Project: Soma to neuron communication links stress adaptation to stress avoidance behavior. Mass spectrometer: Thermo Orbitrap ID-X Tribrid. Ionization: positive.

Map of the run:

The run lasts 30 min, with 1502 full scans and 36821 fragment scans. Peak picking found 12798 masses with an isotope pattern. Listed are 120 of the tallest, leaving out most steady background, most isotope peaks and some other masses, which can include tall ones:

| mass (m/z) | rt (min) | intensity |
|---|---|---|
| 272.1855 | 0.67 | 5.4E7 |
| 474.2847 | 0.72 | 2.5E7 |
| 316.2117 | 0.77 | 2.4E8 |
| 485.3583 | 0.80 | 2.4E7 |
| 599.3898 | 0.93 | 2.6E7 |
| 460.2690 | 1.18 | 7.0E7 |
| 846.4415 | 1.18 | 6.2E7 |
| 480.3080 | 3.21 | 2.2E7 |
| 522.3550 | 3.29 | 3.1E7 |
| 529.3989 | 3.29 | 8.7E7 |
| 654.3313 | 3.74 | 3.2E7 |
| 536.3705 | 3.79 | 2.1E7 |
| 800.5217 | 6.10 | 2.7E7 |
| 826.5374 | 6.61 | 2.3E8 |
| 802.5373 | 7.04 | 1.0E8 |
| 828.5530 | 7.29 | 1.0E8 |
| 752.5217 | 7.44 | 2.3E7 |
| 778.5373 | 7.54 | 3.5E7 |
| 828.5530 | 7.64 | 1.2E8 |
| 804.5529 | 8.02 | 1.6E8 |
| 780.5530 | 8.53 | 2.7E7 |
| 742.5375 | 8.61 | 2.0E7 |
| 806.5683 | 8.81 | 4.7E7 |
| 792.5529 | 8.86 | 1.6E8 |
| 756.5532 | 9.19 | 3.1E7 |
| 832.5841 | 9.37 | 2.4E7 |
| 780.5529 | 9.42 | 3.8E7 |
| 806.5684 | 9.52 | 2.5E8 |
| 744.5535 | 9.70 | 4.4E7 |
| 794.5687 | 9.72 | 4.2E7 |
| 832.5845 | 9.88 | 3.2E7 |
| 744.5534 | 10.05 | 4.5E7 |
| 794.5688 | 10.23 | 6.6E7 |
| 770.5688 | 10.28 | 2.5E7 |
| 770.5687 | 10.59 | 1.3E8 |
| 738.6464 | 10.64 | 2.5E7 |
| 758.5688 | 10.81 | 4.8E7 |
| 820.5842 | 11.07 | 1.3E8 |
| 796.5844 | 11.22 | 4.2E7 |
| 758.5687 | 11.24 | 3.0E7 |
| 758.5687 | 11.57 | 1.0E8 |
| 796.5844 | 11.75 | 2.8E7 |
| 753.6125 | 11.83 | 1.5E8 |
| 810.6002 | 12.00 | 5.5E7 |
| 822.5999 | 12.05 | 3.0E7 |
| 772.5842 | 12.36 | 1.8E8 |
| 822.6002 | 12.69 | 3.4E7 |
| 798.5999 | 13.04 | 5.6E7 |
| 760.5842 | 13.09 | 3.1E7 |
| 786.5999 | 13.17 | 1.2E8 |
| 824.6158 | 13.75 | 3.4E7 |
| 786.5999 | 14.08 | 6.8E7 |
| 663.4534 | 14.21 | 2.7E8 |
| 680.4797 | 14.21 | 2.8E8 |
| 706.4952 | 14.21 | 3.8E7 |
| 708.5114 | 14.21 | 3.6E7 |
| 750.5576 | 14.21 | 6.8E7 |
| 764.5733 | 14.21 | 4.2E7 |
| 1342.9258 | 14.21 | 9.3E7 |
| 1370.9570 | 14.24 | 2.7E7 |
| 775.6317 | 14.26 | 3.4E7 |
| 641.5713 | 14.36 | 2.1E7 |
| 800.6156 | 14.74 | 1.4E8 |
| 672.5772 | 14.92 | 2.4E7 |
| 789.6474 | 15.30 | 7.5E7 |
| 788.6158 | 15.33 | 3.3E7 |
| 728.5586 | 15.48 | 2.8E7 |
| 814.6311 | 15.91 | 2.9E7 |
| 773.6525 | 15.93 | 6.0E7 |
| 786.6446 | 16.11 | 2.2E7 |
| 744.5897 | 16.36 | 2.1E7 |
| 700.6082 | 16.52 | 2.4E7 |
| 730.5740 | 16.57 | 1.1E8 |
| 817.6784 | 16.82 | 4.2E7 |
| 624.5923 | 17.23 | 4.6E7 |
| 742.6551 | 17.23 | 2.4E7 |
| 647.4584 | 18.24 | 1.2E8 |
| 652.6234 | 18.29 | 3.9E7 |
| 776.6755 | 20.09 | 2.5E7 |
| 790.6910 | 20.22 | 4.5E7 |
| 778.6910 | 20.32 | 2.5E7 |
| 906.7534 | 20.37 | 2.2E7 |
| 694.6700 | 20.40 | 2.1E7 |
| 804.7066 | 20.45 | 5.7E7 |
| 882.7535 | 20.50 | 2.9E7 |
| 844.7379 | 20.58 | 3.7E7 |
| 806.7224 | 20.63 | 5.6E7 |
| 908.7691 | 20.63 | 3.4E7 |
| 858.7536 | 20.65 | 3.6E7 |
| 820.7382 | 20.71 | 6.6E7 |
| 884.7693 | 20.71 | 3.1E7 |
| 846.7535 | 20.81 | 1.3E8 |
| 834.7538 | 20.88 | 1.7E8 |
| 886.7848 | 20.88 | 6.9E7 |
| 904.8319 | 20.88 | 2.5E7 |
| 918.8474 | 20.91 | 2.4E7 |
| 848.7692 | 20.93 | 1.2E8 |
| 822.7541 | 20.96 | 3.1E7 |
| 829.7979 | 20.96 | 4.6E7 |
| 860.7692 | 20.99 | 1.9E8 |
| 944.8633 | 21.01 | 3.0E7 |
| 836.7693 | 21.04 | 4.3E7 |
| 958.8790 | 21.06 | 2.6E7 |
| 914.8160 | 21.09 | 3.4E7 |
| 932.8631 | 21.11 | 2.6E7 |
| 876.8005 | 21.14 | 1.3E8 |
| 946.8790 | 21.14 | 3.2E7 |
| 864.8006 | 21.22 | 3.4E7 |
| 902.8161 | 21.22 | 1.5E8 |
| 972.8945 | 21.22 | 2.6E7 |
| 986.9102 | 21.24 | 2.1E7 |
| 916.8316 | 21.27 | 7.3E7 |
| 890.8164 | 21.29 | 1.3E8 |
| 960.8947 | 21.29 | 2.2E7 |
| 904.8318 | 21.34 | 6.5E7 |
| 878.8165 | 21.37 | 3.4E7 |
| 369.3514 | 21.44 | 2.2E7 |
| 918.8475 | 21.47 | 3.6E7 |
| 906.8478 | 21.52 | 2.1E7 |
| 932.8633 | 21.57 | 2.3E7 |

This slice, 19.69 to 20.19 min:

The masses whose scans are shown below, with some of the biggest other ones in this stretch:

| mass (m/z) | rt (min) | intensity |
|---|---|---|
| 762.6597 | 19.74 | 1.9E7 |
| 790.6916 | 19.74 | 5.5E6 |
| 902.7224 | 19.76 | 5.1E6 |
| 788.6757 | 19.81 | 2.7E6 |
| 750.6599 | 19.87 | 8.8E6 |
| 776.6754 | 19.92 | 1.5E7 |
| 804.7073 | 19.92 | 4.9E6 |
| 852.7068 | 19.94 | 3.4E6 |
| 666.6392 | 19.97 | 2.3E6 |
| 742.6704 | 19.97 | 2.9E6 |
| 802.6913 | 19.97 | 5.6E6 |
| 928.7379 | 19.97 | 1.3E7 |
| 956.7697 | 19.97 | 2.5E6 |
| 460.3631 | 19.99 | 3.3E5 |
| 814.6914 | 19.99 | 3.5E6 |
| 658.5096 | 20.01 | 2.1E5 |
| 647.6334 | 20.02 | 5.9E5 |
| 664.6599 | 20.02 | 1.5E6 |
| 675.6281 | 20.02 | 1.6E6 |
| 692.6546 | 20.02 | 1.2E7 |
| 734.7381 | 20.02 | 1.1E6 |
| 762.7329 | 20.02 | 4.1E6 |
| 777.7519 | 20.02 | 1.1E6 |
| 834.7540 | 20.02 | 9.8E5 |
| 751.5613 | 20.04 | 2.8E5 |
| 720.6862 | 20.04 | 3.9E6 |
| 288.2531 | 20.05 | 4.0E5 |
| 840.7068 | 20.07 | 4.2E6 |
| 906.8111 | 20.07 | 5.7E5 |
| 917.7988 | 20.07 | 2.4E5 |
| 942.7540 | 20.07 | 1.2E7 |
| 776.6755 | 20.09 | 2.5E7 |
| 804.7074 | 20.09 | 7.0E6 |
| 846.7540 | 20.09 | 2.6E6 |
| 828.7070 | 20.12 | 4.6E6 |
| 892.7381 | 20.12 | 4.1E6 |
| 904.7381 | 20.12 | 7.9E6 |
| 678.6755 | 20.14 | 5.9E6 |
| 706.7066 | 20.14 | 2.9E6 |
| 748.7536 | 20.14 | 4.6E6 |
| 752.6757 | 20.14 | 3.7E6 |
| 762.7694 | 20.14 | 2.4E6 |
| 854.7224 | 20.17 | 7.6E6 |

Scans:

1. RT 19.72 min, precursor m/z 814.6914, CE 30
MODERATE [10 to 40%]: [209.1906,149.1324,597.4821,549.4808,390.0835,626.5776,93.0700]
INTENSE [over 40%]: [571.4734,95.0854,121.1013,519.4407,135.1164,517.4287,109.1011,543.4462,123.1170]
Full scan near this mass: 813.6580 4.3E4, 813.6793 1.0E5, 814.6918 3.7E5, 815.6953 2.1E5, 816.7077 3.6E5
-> Composition C51H92NO6+; not identified further. Class: Glycerolipids.
Assigned peaks:
519.4407 = C33H59O4+
209.1906 = C14H25O+
149.1324 = C11H17+
135.1164 = C10H15+
123.1170 = C9H15+
121.1013 = C9H13+
109.1011 = C8H13+
95.0854 = C7H11+
93.0700 = C7H9+

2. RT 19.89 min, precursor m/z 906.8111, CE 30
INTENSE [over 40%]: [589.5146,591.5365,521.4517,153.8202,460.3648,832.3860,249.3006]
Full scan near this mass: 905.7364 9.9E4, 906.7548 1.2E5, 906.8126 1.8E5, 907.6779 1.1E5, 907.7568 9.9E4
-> Composition C56H108NO7+; not identified further. This scan alone may not settle the call.

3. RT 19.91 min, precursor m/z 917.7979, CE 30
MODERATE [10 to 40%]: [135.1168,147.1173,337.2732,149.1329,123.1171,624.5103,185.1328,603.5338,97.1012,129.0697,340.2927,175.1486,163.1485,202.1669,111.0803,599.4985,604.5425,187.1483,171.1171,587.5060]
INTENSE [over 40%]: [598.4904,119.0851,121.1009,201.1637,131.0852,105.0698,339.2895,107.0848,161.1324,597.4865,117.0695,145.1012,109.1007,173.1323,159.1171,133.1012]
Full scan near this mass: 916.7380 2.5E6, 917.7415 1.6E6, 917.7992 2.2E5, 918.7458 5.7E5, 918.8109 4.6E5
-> Ion formula probably C57H106NO7+. The selected precursor is its M+1 isotope peak. The spectrum may be mixed.

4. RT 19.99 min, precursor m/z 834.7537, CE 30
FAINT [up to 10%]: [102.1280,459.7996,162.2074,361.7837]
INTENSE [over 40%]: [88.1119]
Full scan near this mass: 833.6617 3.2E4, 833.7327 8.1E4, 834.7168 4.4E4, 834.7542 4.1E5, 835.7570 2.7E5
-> Composition C52H100NO6+; not identified further.

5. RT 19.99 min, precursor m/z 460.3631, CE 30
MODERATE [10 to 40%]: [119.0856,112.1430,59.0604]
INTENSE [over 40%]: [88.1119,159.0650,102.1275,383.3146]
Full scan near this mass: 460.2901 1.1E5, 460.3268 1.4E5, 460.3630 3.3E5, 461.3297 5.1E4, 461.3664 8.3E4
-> Composition C25H50NO6+; not identified further.
Assigned peaks:
383.3146 = C23H43O4+ loss of C2H7NO2
159.0650 = C7H11O4+
119.0856 = C9H11+

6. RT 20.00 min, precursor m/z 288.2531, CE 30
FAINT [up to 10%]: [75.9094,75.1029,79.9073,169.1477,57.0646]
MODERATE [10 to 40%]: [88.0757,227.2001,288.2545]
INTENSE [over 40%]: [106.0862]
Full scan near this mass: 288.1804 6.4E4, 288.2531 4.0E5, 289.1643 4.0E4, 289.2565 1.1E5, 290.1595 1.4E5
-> Lauryl diethanolamide, CCCCCCCCCCCC(=O)N(CCO)CCO or a close isomer (C16H33NO3, [M+H]+).
Structure candidates for C16H33NO3 [M+H]+, most likely first:
Lauryl diethanolamide, CCCCCCCCCCCC(=O)N(CCO)CCO (16%)
none of these (84%)
Assigned peaks:
288.2545 = C16H34NO3+ precursor
227.2001 = C14H27O2+ loss of C2H7NO
106.0862 = C4H12NO2+
88.0757 = C4H10NO+

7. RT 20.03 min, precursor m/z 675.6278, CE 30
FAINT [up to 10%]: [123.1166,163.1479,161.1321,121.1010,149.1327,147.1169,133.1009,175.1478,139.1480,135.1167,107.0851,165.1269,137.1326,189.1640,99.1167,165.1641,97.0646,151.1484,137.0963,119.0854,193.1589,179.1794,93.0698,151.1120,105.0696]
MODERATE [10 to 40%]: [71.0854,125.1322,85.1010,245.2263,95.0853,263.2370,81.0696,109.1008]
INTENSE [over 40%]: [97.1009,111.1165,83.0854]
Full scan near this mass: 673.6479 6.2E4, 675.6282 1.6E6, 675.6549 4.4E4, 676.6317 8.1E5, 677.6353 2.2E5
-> Ion formula probably C44H83O4+.
Assigned peaks:
263.2370 = C18H31O+
245.2263 = C18H29+
175.1478 = C13H19+
165.1269 = C11H17O+
163.1479 = C12H19+
161.1321 = C12H17+
149.1327 = C11H17+
147.1169 = C11H15+
139.1480 = C10H19+
137.1326 = C10H17+
135.1167 = C10H15+
133.1009 = C10H13+
125.1322 = C9H17+
123.1166 = C9H15+
121.1010 = C9H13+
111.1165 = C8H15+
109.1008 = C8H13+
107.0851 = C8H11+
97.1009 = C7H13+
95.0853 = C7H11+
85.1010 = C6H13+
83.0854 = C6H11+
81.0696 = C6H9+
71.0854 = C5H11+

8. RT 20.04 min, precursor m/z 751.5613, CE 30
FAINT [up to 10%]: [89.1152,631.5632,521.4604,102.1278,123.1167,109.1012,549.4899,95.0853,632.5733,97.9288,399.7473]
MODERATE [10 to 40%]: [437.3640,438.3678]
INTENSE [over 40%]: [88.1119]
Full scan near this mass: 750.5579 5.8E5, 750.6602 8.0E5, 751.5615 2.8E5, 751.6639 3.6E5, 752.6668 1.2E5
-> Low-mass fragments fit 123.1167 C9H15+, 109.1012 C8H13+, 102.1278 C6H16N+, 95.0853 C7H11+, 88.1119 C5H14N+. The spectrum may be mixed.

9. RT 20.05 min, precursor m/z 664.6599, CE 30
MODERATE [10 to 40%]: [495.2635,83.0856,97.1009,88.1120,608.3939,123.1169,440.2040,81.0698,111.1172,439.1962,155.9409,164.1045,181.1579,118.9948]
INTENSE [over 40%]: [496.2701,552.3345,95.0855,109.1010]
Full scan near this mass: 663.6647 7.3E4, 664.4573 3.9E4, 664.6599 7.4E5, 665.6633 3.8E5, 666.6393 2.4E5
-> Ion formula probably C43H86NO3+. This scan alone may not settle the call. Much of the strong signal is not assigned to this ion.

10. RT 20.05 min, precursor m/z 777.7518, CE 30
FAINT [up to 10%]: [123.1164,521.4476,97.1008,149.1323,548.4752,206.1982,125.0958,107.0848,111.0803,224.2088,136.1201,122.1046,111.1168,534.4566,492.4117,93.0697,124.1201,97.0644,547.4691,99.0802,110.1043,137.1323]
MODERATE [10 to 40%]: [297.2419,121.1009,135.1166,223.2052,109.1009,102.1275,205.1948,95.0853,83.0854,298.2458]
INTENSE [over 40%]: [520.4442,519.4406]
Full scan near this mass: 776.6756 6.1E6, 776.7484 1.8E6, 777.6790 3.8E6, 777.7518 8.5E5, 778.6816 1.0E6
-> Low-mass fragments fit 149.1323 C11H17+, 135.1166 C10H15+, 125.0958 C8H13O+, 123.1164 C9H15+, 121.1009 C9H13+, 109.1009 C8H13+, 102.1275 C6H16N+, 97.1008 C7H13+, 95.0853 C7H11+, 83.0854 C6H11+. The spectrum may be mixed.

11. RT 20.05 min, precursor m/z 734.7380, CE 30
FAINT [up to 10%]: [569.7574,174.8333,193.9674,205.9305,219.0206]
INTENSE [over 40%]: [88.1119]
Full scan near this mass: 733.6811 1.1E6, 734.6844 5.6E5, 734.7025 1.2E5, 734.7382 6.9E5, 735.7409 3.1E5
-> Ranked ion formulas (unconfirmed): C48H96NO3+ 0.60. Low-mass fragments fit 88.1119 C5H14N+.

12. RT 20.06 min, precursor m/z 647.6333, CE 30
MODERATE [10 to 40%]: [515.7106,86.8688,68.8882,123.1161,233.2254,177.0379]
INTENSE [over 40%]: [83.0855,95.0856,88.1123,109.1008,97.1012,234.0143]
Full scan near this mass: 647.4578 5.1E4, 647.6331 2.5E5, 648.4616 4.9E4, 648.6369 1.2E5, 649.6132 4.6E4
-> Ion formula probably C43H83O3+. This ion alone may not settle the call.
Assigned peaks:
233.2254 = C17H29+
123.1161 = C9H15+
109.1008 = C8H13+
97.1012 = C7H13+
95.0856 = C7H11+
83.0855 = C6H11+

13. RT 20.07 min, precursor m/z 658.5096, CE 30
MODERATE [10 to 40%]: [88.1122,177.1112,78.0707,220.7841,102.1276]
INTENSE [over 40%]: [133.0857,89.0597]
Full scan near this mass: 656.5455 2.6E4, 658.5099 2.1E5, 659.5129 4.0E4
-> Ion formula probably C33H72NO11+.
Structure candidates for C33H68O11 [M+NH4]+, most likely first:
C13-Alcohol-10-ethoxylate, CCCCCCCCCCCCCOCCOCCOCCOCCOCCOCCOCCOCCOCCOCCO (16%)
none of these (84%)
Assigned peaks:
177.1112 = C8H17O4+
133.0857 = C6H13O3+
89.0597 = C4H9O2+

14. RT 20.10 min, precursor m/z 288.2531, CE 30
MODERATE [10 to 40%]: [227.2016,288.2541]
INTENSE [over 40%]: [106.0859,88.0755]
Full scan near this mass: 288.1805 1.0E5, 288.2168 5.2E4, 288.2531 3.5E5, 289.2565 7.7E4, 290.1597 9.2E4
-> Lauryl diethanolamide, CCCCCCCCCCCC(=O)N(CCO)CCO or a close isomer (C16H33NO3, [M+H]+).
Structure candidates for C16H33NO3 [M+H]+, most likely first:
Lauryl diethanolamide, CCCCCCCCCCCC(=O)N(CCO)CCO (16%)
none of these (84%)
Assigned peaks:
288.2541 = C16H34NO3+ precursor
106.0859 = C4H12NO2+
88.0755 = C4H10NO+

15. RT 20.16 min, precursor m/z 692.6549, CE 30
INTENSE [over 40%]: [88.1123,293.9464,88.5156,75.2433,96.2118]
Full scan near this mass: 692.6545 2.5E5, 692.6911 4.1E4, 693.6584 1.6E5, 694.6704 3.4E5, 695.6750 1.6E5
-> Composition C44H86NO4+; not identified further. This scan alone may not settle the call. Much of the strong signal is not assigned to this ion.

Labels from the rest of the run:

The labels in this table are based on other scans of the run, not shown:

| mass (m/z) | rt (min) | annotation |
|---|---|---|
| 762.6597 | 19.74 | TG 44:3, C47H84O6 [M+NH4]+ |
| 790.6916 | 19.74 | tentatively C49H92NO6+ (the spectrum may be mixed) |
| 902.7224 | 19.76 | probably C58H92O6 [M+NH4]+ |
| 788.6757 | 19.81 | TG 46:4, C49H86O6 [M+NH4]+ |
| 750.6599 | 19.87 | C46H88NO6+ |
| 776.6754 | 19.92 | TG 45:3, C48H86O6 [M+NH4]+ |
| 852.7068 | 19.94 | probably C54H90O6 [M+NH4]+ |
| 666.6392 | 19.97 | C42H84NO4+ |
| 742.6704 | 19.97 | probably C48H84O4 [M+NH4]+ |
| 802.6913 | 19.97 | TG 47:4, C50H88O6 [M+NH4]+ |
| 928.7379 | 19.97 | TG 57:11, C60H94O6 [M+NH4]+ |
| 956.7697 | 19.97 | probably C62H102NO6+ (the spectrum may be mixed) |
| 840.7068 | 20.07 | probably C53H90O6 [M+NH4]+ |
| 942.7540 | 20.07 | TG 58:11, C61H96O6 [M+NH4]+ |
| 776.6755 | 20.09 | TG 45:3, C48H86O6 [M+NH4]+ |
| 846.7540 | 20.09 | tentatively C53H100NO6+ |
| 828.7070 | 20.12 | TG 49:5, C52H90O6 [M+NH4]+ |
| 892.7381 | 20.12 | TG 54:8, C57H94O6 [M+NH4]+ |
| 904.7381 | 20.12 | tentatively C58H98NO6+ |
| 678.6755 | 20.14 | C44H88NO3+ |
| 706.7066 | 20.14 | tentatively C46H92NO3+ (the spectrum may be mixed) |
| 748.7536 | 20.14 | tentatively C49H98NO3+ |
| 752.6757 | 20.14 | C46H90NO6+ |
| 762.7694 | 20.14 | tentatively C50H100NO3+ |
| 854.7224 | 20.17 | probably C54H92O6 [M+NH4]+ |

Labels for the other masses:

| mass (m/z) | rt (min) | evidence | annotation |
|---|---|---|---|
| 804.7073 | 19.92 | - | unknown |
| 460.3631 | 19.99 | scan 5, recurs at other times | C25H50NO6+ (perhaps background, or a peak's tail) |
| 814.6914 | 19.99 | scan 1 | C51H92NO6+ |
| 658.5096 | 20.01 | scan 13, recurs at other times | tentatively C33H72NO11+ (perhaps background, or a peak's tail) |
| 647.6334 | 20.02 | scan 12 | tentatively C43H83O3+ |
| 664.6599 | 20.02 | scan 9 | tentatively C43H86NO3+ (the spectrum may be mixed) |
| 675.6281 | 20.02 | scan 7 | tentatively C44H83O4+ |
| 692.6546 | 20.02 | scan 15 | probably C44H86NO4+ (the spectrum may be mixed) |
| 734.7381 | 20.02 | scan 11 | unknown |
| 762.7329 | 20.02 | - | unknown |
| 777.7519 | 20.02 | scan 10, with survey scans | probably an isotope peak of 776.7485 |
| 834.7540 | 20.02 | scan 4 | C52H100NO6+ |
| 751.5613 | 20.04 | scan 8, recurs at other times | unknown (perhaps background, or a peak's tail) |
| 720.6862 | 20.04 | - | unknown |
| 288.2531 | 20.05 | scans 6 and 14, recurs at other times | Lauryl diethanolamide or an isomer, C16H33NO3 [M+H]+, usually a lab contaminant (perhaps background, or a peak's tail) |
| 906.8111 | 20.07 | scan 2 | probably C56H108NO7+ |
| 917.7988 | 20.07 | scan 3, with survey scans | probably an isotope peak of 916.7955 |
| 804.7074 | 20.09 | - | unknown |